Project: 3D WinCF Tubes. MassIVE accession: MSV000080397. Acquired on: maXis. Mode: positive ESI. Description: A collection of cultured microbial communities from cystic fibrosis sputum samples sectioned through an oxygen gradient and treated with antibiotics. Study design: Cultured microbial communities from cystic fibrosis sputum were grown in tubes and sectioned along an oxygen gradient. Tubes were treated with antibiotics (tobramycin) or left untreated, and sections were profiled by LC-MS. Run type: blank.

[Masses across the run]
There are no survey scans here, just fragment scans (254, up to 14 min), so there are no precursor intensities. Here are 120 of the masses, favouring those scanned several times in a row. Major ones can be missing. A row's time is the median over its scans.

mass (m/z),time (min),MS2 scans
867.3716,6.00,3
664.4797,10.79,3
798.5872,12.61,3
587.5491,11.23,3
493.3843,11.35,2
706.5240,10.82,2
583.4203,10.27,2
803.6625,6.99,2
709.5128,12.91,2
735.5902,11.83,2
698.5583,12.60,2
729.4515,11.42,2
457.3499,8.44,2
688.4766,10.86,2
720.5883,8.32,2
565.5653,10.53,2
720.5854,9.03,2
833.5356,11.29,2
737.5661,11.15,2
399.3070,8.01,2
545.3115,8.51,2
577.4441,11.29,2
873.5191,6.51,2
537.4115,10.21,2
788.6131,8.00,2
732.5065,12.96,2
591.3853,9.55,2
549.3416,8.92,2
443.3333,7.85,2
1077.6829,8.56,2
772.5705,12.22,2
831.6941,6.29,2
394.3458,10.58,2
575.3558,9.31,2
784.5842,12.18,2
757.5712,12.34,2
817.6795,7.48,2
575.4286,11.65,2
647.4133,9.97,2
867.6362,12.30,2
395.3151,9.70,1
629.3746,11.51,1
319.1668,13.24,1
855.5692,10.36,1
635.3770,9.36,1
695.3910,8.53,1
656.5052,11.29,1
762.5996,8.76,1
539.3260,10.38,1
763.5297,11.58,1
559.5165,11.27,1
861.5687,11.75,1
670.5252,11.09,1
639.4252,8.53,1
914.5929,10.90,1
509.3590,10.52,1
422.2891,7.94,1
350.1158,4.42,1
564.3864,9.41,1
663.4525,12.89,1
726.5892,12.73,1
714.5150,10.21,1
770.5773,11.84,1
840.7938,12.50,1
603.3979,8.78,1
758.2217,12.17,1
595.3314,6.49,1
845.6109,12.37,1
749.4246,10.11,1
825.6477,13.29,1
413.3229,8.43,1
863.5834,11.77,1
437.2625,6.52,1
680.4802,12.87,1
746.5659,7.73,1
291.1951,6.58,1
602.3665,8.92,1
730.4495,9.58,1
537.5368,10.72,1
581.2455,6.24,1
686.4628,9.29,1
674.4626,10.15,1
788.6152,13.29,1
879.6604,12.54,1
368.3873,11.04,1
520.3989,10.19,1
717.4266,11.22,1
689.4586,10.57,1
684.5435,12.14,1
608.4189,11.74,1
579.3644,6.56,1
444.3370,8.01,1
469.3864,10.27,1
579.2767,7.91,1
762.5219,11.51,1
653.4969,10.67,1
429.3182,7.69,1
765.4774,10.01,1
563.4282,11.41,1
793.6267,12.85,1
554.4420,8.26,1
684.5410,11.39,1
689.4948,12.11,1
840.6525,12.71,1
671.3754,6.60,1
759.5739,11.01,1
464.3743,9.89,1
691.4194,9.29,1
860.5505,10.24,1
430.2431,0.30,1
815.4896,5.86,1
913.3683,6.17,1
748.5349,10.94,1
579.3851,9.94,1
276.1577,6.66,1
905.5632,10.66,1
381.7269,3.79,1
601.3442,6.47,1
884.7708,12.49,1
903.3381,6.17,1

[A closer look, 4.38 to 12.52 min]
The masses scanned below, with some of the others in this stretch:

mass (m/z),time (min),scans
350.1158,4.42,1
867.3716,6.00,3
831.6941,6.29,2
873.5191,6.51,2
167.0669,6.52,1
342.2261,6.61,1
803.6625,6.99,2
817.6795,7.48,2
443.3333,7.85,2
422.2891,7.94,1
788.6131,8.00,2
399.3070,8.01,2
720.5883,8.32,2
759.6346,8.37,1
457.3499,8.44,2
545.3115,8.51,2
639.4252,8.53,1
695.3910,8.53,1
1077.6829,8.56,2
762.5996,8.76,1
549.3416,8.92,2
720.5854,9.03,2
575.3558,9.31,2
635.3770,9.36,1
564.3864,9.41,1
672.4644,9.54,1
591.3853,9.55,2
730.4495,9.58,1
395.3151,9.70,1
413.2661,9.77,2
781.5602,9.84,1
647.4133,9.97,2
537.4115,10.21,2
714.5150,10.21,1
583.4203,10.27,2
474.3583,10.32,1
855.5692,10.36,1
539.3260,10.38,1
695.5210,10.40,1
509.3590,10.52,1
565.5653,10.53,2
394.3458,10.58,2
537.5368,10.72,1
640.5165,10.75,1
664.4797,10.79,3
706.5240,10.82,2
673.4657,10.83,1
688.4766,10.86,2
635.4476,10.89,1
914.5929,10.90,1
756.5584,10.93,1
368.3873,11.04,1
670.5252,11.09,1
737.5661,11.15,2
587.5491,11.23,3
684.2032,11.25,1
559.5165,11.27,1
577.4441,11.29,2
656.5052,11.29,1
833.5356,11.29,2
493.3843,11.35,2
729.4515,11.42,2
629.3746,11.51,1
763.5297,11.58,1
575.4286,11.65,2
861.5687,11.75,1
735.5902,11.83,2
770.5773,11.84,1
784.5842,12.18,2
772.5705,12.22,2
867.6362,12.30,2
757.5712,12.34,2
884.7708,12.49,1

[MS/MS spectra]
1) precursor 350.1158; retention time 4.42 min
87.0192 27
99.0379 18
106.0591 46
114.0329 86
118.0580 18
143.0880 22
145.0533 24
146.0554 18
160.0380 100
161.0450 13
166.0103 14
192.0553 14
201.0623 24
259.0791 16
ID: Tentatively Ampicillin, CC1(C)SC2C(NC(=O)C(N)c3ccccc3)C(=O)N2C1C(=O)O or a related isomer (C16H19N3O4S, [M+H]+). (p = 0.61)

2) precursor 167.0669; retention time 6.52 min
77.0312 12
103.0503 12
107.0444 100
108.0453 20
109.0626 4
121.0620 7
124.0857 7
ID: Precursor loses C2H4O2 to 107.0444, CH2O2 + H2O to 103.0503. Candidate ion formulas, none certain: C4H11N2O5+ 0.25.

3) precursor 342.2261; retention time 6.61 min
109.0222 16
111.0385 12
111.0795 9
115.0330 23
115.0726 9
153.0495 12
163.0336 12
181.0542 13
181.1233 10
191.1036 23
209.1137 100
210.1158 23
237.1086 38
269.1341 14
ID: No annotation.

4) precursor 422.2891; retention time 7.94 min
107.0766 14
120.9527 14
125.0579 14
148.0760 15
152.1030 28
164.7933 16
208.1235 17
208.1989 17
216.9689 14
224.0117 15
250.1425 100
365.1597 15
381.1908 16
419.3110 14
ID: Best ion formula, uncertain: C24H40NO5+. Some main peaks are unassigned, so the spectrum may be mixed.

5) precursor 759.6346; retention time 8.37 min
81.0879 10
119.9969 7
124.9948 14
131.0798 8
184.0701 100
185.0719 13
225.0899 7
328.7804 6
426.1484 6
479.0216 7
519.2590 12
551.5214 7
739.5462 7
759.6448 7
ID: Ion formula C43H88N2O6P+; adduct and structure open.

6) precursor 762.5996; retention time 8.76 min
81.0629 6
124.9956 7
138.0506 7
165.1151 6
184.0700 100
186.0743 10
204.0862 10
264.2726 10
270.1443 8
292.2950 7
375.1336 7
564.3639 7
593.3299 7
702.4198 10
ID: Ion formula C42H85NO8P+; adduct and structure open.

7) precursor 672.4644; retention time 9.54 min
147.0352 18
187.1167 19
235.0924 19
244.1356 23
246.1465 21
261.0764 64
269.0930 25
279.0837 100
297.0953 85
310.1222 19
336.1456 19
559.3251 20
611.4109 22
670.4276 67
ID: No annotation.

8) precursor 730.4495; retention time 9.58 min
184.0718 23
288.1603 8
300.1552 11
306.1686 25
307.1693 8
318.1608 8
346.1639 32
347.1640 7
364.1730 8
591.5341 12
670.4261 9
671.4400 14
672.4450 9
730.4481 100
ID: Precursor loses C2H4O2 to 670.4261. Candidate ion formulas, none certain: C34H69NO13P+ 0.13.

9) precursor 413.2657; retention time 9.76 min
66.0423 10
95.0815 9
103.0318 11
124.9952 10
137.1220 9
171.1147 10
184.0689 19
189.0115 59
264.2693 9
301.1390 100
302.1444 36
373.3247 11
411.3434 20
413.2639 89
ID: Tentatively Diisooctyl phthalate, CC(C)CCCCCOC(=O)c1ccccc1C(=O)OCCCCCC(C)C or a related isomer (C24H38O4, [M+Na]+).

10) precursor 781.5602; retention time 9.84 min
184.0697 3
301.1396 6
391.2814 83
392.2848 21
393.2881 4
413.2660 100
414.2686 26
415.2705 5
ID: Comes out with scan 9, and together they fit one molecule, C24H38O4, as [M+Na]+ there and [2M+H]+ here. So this ion is probably C48H77O8+.

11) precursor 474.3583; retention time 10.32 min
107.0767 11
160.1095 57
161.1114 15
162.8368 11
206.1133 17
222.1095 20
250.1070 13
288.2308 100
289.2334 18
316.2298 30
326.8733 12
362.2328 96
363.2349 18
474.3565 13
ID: Best ion formula, uncertain: C29H48NO4+. A better scan would help confirm this. (p = 0.74)

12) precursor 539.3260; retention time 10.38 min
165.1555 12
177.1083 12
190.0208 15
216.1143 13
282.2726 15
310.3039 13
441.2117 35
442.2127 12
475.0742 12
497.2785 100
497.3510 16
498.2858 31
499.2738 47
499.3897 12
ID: Precursor loses C3H6 to 497.2785. Best ion formula, uncertain: C31H49NaO4P+. Another ion of the same compound would help confirm this.

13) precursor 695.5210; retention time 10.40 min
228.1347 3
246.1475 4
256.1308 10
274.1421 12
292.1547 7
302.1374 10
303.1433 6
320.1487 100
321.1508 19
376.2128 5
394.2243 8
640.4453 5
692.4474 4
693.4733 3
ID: Candidate ion formulas, none certain: C39H71N2O8+ 0.08.

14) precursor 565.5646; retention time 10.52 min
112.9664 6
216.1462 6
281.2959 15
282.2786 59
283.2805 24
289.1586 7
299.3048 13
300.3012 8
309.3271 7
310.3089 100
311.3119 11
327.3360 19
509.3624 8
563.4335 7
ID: Best ion formula, uncertain: C36H73N2O2+. (p = 0.58).
Ranked candidates for C36H72N2O2 [M+H]+:
  N-[2-(hexadecanoylamino)ethyl]octadecanamide, CCCCCCCCCCCCCCCCCC(=O)NCCNC(=O)CCCCCCCCCCCCCCC 0.18
  N-[4-(hexadecanoylamino)butyl]hexadecanamide, CCCCCCCCCCCCCCCC(=O)NCCCCNC(=O)CCCCCCCCCCCCCCC 0.07
  something else 0.75

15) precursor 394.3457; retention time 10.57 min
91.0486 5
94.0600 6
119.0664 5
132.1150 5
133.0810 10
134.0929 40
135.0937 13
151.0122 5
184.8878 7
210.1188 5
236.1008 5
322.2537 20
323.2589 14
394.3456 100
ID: Best ion formula, uncertain: C28H44N+.

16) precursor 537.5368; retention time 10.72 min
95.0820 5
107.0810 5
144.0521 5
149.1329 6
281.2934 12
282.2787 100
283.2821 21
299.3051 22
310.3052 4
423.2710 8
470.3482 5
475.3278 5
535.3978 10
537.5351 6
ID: Ion C34H69N2O2+, likely [M+H]+ of C34H68N2O2; structure open. A better scan would help confirm this. (p = 0.72).
Ranked candidates for C34H68N2O2 [M+H]+:
  N-[2-(hexadecanoylamino)ethyl]hexadecanamide, CCCCCCCCCCCCCCCC(=O)NCCNC(=O)CCCCCCCCCCCCCCC 0.22
  2-hexyl-N-[2-(2-hexyldecanoylamino)ethyl]decanamide, CCCCCCCCC(CCCCCC)C(=O)NCCNC(=O)C(CCCCCC)CCCCCCCC 0.03
  something else 0.75

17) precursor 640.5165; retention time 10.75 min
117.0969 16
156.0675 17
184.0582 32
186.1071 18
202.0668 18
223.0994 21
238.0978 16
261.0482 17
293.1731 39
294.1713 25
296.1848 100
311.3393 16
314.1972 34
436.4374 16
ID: Best ion formula, uncertain: C37H70NO7+. The call may need more than this one scan.

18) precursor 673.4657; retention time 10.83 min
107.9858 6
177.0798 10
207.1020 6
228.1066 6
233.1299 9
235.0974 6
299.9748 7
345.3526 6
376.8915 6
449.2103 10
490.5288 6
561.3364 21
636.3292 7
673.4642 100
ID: Best ion formula, uncertain: C40H65O8+.

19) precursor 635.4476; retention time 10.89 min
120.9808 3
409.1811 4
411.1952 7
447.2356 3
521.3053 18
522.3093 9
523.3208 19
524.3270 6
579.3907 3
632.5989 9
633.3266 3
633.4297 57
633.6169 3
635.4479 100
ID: Best ion formula, uncertain: C35H64NaO8+. Another ion of the same compound would help confirm this.

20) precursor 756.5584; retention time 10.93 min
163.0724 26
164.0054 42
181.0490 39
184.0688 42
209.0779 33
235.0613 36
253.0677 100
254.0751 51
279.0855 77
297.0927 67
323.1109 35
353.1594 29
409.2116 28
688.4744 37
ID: Best ion formula, uncertain: C42H79NO8P+. A better scan would help confirm this.

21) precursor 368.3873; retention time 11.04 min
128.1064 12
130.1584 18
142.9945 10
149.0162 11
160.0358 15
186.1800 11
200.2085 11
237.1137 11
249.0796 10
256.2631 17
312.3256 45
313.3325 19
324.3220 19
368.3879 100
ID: Precursor loses C4H8 to 312.3256. Best ion formula, uncertain: C24H50NO+. A better scan would help confirm this.

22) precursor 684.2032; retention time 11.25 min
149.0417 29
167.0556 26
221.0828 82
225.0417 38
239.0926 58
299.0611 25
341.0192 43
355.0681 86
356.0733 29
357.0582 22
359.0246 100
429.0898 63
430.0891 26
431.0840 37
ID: Likely siloxane background ion. A better scan would help confirm this. (p = 0.93)

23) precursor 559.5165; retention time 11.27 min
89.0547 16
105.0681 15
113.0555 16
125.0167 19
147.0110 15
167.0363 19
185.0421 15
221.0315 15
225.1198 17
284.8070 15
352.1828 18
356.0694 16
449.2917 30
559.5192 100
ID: Ion formula C34H68N2NaO2+; adduct and structure open. Another ion of the same compound would help confirm this. Some main peaks are unassigned, so the spectrum may be mixed.

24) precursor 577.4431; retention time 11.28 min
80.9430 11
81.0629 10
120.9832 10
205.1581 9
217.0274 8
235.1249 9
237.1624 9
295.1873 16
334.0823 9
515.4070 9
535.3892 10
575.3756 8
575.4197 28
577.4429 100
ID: Best ion formula, uncertain: C35H61O6+. A better scan would help confirm this.

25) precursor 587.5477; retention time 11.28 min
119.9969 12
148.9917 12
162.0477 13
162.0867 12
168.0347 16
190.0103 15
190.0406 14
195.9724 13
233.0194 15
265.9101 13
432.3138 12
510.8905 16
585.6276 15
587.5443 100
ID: Ion formula C36H72N2NaO2+; adduct and structure open. Another ion of the same compound would help confirm this. Some main peaks are unassigned, so the spectrum may be mixed.

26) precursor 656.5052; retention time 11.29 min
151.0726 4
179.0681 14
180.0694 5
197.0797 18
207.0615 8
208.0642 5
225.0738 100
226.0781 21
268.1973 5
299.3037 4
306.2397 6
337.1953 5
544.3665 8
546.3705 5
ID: Best ion formula, uncertain: C37H70NO8+. A better scan would help confirm this. (p = 0.60)

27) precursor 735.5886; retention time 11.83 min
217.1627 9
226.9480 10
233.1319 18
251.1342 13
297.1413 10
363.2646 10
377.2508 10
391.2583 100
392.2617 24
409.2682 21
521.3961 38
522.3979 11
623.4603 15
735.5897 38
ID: Best ion formula, uncertain: C43H79N2O7+. (p = 0.60)

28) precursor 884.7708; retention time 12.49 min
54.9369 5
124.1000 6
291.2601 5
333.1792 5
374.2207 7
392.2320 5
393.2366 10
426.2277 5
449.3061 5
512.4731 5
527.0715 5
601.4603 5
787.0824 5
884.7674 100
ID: Best ion formula, uncertain: C56H102NO6+.

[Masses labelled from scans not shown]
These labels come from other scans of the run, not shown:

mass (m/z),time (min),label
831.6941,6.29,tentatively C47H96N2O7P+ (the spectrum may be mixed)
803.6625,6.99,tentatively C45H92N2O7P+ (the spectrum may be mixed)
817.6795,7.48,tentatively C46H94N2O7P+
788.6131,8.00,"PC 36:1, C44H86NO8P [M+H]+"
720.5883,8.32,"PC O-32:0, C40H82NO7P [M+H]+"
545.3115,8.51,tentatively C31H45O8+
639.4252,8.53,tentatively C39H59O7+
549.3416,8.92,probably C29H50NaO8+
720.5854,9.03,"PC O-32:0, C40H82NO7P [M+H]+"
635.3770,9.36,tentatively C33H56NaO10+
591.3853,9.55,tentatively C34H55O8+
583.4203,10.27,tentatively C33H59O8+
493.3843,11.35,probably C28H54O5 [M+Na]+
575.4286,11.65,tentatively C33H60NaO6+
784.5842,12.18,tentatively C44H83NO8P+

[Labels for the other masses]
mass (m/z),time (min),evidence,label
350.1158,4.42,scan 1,"tentatively Ampicillin or an isomer, C16H19N3O4S [M+H]+"
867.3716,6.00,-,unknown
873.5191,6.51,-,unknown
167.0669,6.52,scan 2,unknown
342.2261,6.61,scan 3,unknown
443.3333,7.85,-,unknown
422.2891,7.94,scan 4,tentatively C24H40NO5+ (the spectrum may be mixed)
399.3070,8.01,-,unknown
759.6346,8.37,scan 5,probably C43H88N2O6P+
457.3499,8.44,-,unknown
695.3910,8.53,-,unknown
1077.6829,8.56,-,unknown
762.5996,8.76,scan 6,probably C42H85NO8P+
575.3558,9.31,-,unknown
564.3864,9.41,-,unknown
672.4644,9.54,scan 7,unknown
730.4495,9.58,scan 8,unknown
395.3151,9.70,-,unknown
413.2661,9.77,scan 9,"tentatively Diisooctyl phthalate or an isomer, C24H38O4 [M+Na]+, usually a lab contaminant"
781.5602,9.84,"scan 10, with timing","probably [2M+H]+ of the molecule that gives 413.2661 (tentatively Diisooctyl phthalate or an isomer), usually a lab contaminant"
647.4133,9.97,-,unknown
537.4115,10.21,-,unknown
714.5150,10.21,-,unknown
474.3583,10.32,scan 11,tentatively C29H48NO4+
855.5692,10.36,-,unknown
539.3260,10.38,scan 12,tentatively C31H49NaO4P+
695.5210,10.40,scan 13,unknown
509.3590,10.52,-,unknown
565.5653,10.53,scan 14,tentatively C36H73N2O2+
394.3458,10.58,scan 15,tentatively C28H44N+
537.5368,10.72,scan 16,probably C34H68N2O2 [M+H]+
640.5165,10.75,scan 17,tentatively C37H70NO7+
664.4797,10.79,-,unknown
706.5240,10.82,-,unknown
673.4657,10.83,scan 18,tentatively C40H65O8+
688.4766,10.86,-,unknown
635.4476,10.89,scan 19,tentatively C35H64NaO8+
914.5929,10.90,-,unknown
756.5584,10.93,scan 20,tentatively C42H79NO8P+
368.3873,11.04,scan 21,tentatively C24H50NO+
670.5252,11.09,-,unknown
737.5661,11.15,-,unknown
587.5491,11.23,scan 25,probably C36H72N2NaO2+ (the spectrum may be mixed)
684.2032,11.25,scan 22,probably a siloxane background ion
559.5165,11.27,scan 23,probably C34H68N2NaO2+ (the spectrum may be mixed)
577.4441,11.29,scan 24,tentatively C35H61O6+
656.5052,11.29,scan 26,tentatively C37H70NO8+
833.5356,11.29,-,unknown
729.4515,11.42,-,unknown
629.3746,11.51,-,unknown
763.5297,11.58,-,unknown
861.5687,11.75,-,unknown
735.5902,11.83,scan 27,tentatively C43H79N2O7+
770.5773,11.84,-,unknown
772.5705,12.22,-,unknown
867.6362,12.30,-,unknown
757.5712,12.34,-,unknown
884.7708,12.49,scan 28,tentatively C56H102NO6+

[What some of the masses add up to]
- At 9.77 min, 2 masses probably come from one molecule, tentatively Diisooctyl phthalate or an isomer (C24H38O4), usually a lab contaminant: 413.2661 [M+Na]+ and 781.5602 [2M+H]+.